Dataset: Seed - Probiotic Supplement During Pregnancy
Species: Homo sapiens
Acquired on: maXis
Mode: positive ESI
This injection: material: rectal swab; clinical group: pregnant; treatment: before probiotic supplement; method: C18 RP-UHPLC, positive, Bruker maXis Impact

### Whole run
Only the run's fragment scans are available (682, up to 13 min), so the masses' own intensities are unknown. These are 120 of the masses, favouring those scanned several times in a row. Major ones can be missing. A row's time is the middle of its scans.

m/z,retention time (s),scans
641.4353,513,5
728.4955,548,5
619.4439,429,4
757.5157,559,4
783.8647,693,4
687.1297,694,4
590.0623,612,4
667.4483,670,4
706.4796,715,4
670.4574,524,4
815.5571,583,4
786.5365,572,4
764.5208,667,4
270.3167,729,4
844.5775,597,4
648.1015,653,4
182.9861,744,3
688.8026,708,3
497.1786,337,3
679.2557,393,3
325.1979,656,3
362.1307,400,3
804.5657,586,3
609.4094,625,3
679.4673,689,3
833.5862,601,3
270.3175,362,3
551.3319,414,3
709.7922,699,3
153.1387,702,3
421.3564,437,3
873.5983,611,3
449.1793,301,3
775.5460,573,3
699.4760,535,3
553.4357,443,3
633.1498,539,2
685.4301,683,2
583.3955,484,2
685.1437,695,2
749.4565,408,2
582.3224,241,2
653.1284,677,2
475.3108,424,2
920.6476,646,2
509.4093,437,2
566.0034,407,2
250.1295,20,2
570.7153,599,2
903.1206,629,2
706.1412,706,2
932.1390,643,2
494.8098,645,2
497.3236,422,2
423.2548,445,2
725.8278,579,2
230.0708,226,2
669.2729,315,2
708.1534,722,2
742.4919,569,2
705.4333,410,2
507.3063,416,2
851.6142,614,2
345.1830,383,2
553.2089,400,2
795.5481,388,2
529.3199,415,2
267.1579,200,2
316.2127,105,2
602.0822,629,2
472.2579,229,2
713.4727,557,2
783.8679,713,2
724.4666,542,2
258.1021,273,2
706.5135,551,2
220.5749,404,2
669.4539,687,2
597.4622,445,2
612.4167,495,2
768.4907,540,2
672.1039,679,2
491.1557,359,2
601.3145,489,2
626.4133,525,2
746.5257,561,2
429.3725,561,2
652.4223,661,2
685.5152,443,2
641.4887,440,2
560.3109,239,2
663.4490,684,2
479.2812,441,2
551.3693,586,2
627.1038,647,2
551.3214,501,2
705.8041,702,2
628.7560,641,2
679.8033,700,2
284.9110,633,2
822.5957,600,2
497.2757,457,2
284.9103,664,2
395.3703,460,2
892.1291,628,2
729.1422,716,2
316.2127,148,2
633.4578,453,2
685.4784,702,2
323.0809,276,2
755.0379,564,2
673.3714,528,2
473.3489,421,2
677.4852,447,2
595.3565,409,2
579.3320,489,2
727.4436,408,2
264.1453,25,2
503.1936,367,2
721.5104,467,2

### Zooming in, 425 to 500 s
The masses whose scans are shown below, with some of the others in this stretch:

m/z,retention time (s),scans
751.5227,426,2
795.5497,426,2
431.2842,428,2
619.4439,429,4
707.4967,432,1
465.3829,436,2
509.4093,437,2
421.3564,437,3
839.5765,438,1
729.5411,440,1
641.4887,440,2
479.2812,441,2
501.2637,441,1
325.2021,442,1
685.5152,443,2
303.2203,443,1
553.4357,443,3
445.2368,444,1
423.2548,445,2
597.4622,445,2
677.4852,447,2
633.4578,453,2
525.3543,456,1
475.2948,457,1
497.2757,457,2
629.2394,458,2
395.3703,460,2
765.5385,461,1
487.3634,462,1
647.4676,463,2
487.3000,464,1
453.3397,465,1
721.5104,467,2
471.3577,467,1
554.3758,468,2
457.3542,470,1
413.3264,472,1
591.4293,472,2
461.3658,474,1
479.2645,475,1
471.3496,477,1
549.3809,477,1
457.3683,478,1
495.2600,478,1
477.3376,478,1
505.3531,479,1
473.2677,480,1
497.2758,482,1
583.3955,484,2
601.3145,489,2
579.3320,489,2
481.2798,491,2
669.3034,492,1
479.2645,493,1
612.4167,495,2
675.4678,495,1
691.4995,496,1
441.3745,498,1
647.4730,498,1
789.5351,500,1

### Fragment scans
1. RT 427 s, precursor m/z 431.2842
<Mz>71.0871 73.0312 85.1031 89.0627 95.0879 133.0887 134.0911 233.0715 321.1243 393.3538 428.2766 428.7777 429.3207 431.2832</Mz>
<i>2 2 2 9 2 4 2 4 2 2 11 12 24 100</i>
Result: By mass alone: 85.1031 C6H13+, 71.0871 C5H11+.

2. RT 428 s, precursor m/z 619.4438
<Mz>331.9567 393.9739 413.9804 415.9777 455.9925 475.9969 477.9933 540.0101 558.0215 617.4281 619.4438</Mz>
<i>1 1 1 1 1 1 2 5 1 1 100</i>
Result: Best ion formula, uncertain: C31H64NaO10+. Another ion of the same compound would help confirm this.

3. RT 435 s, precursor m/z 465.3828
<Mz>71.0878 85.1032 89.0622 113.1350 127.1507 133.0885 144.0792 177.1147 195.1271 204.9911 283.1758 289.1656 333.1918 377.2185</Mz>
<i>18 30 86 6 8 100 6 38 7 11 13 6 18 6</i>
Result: Best ion formula, uncertain: C25H53O7+. This scan alone may not settle the call. Much of the strong signal is not assigned to this ion.

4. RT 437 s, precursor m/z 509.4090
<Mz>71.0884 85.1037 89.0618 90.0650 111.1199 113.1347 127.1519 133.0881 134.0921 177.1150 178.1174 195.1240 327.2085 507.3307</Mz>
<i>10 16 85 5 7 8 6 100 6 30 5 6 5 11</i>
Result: Best ion formula, uncertain: C27H57O8+. This scan alone may not settle the call. Much of the strong signal is not assigned to this ion.

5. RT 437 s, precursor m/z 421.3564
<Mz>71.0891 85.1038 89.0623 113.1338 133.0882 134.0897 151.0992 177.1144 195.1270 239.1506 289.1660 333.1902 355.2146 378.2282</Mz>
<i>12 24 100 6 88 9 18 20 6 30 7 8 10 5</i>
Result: Best ion formula, uncertain: C23H49O6+. This spectrum alone may not be enough to confirm it. Much of the strong signal is not assigned to this ion.

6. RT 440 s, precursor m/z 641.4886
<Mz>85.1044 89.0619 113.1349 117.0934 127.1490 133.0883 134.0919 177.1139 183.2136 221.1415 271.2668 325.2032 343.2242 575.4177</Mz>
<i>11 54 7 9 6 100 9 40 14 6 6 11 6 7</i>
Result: Best ion formula, uncertain: C33H69O11+. This scan alone may not settle the call. Much of the strong signal is not assigned to this ion.

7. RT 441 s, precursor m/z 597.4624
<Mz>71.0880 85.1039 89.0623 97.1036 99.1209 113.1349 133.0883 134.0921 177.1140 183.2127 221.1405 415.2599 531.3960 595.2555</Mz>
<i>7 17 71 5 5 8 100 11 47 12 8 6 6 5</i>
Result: Best ion formula, uncertain: C31H65O10+. This scan alone may not settle the call. Much of the strong signal is not assigned to this ion.

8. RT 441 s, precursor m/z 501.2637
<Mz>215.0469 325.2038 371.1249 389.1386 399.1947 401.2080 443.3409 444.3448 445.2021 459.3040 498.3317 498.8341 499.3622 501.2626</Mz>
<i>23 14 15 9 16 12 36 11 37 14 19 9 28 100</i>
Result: Precursor loses C4H8 to 445.2021.

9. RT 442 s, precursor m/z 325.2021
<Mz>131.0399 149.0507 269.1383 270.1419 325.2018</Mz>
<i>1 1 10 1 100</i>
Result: Likely formula C16H30O5 ([M+Na]+, ion C16H30NaO5+). Another ion of the same compound would help confirm this.
Annotated peaks: 269.1383 = C12H22NaO5+ (loss of C4H8) | 325.2018 = precursor

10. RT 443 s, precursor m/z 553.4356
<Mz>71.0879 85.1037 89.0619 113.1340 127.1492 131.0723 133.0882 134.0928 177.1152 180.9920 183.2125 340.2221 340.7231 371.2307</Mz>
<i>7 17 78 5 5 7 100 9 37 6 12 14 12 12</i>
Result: Best ion formula, uncertain: C29H61O9+. This scan alone may not settle the call. Much of the strong signal is not assigned to this ion.

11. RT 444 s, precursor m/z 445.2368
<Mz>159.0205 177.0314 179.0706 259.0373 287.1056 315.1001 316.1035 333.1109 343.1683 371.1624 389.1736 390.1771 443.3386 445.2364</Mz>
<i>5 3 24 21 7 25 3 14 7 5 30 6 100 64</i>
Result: Best ion formula, uncertain: C20H39NaO7P+. This scan alone may not settle the call.
Annotated peaks: 179.0706 = C10H11O3+ | 259.0373 = C8H13NaO6P+ | 287.1056 = C11H21NaO5P+ | 315.1001 = C12H21NaO6P+ | 333.1109 = C12H23NaO7P+ | 371.1624 = C16H29NaO6P+ (loss of C4H10O) | 389.1736 = C16H31NaO7P+ (loss of C4H8) | 445.2364 = precursor

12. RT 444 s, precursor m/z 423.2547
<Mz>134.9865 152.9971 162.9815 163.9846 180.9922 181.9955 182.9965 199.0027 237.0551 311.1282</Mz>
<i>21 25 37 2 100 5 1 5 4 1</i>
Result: Best ion formula, uncertain: C20H40O7P+. This scan alone may not settle the call. Much of the strong signal is not assigned to this ion.

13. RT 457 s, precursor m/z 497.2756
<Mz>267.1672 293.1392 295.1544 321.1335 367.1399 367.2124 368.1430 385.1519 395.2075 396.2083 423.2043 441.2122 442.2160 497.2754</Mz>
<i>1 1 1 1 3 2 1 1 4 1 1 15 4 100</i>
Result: Likely formula C28H43O4P ([M+Na]+, ion C28H43NaO4P+). Another ion of the same compound would help confirm this.
Annotated peaks: 367.1399 = C20H25NaO3P+ | 385.1519 = C20H27NaO4P+ | 423.2043 = C24H33NaO3P+ (loss of C4H10O) | 441.2122 = C24H35NaO4P+ (loss of C4H8) | 497.2754 = precursor

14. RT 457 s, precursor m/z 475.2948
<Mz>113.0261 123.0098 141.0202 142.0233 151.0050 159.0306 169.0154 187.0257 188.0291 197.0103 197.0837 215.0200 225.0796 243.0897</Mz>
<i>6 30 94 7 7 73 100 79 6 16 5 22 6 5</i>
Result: Elutes with scan 13, and together they fit one molecule, C28H43O4P, as [M+Na]+ there and [M+H]+ here. Without that clue: Best ion formula, uncertain: C24H43O9+. This scan alone may not settle the call.
Annotated peaks: 141.0202 = C6H5O4+ | 159.0306 = C6H7O5+ | 169.0154 = C7H5O5+ | 187.0257 = C7H7O6+ | 197.0103 = C8H5O6+ | 215.0200 = C8H7O7+

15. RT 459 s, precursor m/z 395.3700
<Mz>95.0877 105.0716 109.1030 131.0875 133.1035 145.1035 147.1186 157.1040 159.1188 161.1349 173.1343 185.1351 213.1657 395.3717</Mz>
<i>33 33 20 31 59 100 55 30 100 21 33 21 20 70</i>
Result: Best ion formula, uncertain: C29H47+. This scan alone may not settle the call.

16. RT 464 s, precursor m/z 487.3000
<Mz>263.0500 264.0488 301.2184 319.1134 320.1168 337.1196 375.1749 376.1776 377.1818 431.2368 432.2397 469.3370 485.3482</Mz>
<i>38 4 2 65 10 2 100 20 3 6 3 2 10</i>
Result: Tentatively CC(C)(C)c1cc2c(c(C(C)(C)C)c1)OP(=O)(O)Oc1c(cc(C(C)(C)C)cc1C(C)(C)C)C2 (C29H43O4P, [M+H]+).
Annotated peaks: 319.1134 = C17H20O4P+ | 375.1749 = C21H28O4P+ | 431.2368 = C25H36O4P+ (loss of C4H8)
Chance of each structure for C29H43O4P [M+H]+: CC(C)(C)c1cc2c(c(C(C)(C)C)c1)OP(=O)(O)Oc1c(cc(C(C)(C)C)cc1C(C)(C)C)C2: 0.58 | none of these: 0.42

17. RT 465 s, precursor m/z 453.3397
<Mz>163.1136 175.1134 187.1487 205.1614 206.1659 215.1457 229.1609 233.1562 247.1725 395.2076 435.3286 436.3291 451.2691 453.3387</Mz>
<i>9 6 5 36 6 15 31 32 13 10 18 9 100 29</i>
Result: Ion formula C30H45O3+; adduct and structure open.
Annotated peaks: 163.1136 = C11H15O+ | 175.1134 = C12H15O+ | 187.1487 = C14H19+ | 205.1614 = C14H21O+ | 215.1457 = C15H19O+ | 229.1609 = C16H21O+ | 233.1562 = C15H21O2+ | 247.1725 = C16H23O2+ | 435.3286 = C30H43O2+ (loss of H2O) | 453.3387 = precursor

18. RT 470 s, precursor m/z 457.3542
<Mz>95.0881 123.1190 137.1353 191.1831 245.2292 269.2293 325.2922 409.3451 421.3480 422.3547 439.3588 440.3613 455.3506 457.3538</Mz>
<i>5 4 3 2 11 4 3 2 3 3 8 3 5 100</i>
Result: Unassigned.

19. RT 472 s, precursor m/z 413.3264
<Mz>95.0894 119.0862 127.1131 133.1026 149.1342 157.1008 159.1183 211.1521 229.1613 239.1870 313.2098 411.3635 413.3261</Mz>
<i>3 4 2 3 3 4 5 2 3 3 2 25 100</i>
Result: Best ion formula, uncertain: C24H45O5+.

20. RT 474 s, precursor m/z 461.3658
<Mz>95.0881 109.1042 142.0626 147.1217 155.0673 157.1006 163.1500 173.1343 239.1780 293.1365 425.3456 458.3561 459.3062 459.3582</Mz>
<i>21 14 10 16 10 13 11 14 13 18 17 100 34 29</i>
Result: Best ion formula, uncertain: C29H49O4+. This scan alone may not settle the call.

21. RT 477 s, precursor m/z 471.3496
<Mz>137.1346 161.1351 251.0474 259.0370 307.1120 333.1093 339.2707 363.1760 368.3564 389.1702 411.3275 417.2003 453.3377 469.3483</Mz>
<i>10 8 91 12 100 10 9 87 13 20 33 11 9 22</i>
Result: Best ion formula, uncertain: C30H47O4+. This scan alone may not settle the call.

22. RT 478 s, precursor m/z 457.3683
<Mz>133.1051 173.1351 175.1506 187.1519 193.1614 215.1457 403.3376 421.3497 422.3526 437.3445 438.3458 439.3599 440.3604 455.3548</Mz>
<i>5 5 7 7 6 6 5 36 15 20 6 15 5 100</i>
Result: Best ion formula, uncertain: C30H49O3+. This scan alone may not settle the call.

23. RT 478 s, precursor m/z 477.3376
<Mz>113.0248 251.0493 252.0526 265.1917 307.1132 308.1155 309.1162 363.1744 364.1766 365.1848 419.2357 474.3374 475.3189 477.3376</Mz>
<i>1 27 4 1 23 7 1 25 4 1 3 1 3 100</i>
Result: Best ion formula, uncertain: C30H46NaO3+. Another ion of the same compound would help confirm this.

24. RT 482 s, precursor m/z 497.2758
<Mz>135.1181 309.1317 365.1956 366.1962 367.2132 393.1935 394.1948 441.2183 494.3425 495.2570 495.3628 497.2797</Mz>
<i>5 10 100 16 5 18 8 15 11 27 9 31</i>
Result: Ion formula C28H43NaO4P+; adduct and structure open. Another ion of the same compound would help confirm this. Much of the strong signal is not assigned to this ion.

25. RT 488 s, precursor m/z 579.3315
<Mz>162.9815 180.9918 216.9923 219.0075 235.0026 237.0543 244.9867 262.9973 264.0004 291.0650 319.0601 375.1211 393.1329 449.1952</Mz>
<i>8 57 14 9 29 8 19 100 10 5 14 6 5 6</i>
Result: Best ion formula, uncertain: C28H52O10P+. This scan alone may not settle the call.

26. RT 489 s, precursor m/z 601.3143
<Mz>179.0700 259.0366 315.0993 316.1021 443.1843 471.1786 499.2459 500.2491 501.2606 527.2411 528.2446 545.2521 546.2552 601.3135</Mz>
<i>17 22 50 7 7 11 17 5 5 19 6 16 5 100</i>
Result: Likely formula C28H51O10P ([M+Na]+, ion C28H51NaO10P+). This scan alone may not settle the call.
Annotated peaks: 471.1786 = C20H33NaO9P+ | 527.2411 = C24H41NaO9P+ (loss of C4H10O) | 545.2521 = C24H43NaO10P+ (loss of C4H8) | 601.3135 = precursor

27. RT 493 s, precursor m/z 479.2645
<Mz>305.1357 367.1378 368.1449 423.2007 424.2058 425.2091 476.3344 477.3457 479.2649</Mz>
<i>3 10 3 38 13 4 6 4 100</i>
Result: Likely formula C24H40O8 ([M+Na]+, ion C24H40NaO8+). This scan alone may not settle the call.
Annotated peaks: 305.1357 = C15H22NaO5+ | 367.1378 = C16H24NaO8+ | 423.2007 = C20H32NaO8+ (loss of C4H8) | 479.2649 = precursor
Chance of each structure for C24H40O8 [M+Na]+: CC(C)(C)OC(=O)CCOCCOCCOCCOCCOCCOCc1ccccc1: 0.30 | none of these: 0.70

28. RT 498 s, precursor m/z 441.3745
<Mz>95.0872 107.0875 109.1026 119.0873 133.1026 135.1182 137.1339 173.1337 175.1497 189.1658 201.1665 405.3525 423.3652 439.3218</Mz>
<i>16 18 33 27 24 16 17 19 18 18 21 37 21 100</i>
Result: Precursor loses H2O to 423.3652, 2 H2O to 405.3525. By mass alone: 137.1339 C10H17+, 135.1182 C10H15+, 109.1026 C8H13+, 107.0875 C8H11+, 95.0872 C7H11+.

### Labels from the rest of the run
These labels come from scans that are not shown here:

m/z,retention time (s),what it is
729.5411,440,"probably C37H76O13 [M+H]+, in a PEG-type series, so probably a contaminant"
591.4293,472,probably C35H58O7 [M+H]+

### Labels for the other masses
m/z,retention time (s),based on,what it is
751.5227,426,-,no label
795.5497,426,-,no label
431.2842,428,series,"probably an ethoxylated polymer, in a series 44.026 Da apart in neutral mass"
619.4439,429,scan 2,tentatively C31H64NaO10+
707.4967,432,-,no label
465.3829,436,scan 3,"tentatively C25H53O7+ (the spectrum may be mixed), in a PEG-type series, so probably a contaminant"
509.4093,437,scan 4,"tentatively C27H57O8+ (the spectrum may be mixed), in a PEG-type series, so probably a contaminant"
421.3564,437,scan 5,"tentatively C23H49O6+ (the spectrum may be mixed), in a PEG-type series, so probably a contaminant"
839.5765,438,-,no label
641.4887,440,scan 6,"tentatively C33H69O11+ (the spectrum may be mixed), in a PEG-type series, so probably a contaminant"
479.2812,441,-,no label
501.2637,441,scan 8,no label
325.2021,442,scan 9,probably C16H30O5 [M+Na]+
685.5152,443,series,"probably an ethoxylated polymer, in a series 44.026 Da apart in neutral mass"
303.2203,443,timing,probably [M+H]+ of the molecule that gives 325.2021 (C16H30O5)
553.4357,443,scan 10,"tentatively C29H61O9+ (the spectrum may be mixed), in a PEG-type series, so probably a contaminant"
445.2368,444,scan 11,tentatively C20H39NaO7P+
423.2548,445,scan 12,tentatively C20H40O7P+ (the spectrum may be mixed)
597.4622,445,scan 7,"tentatively C31H65O10+ (the spectrum may be mixed), in a PEG-type series, so probably a contaminant"
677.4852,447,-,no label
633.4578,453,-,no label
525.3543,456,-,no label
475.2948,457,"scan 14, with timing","tentatively C24H43O9+, though it may just be [M+H]+ of the molecule that gives 497.2757 (C28H43O4P)"
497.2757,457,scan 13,probably C28H43O4P [M+Na]+
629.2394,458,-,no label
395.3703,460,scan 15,tentatively C29H47+
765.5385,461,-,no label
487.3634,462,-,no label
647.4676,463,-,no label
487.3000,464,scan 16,"tentatively CC(C)(C)c1cc2c(c(C(C)(C)C)c1)OP(=O)(O)Oc1c(cc(C(C)(C)C)cc1C(C)(C)C)C2, C29H43O4P [M+H]+, usually a lab contaminant"
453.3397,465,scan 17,C30H45O3+
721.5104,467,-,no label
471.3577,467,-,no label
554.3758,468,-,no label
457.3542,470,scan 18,no label
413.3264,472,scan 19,tentatively C24H45O5+
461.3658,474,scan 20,tentatively C29H49O4+
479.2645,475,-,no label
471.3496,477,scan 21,tentatively C30H47O4+
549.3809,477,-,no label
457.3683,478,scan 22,tentatively C30H49O3+
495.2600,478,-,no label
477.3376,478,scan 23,tentatively C30H46NaO3+
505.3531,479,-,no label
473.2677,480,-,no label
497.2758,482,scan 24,probably C28H43NaO4P+ (the spectrum may be mixed)
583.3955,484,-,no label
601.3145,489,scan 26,probably C28H51O10P [M+Na]+
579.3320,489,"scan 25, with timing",probably [M+H]+ of the molecule that gives 601.3145 (C28H51O10P)
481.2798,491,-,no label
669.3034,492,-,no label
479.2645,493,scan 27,probably C24H40O8 [M+Na]+
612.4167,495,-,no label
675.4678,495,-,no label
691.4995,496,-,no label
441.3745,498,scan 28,no label
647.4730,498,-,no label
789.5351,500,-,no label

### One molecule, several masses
- At 442 s, 2 masses probably come from one molecule, C16H30O5: 325.2021 [M+Na]+ and 303.2203 [M+H]+.
- At 489 s, 2 masses probably come from one molecule, C28H51O10P: 601.3145 [M+Na]+ and 579.3320 [M+H]+.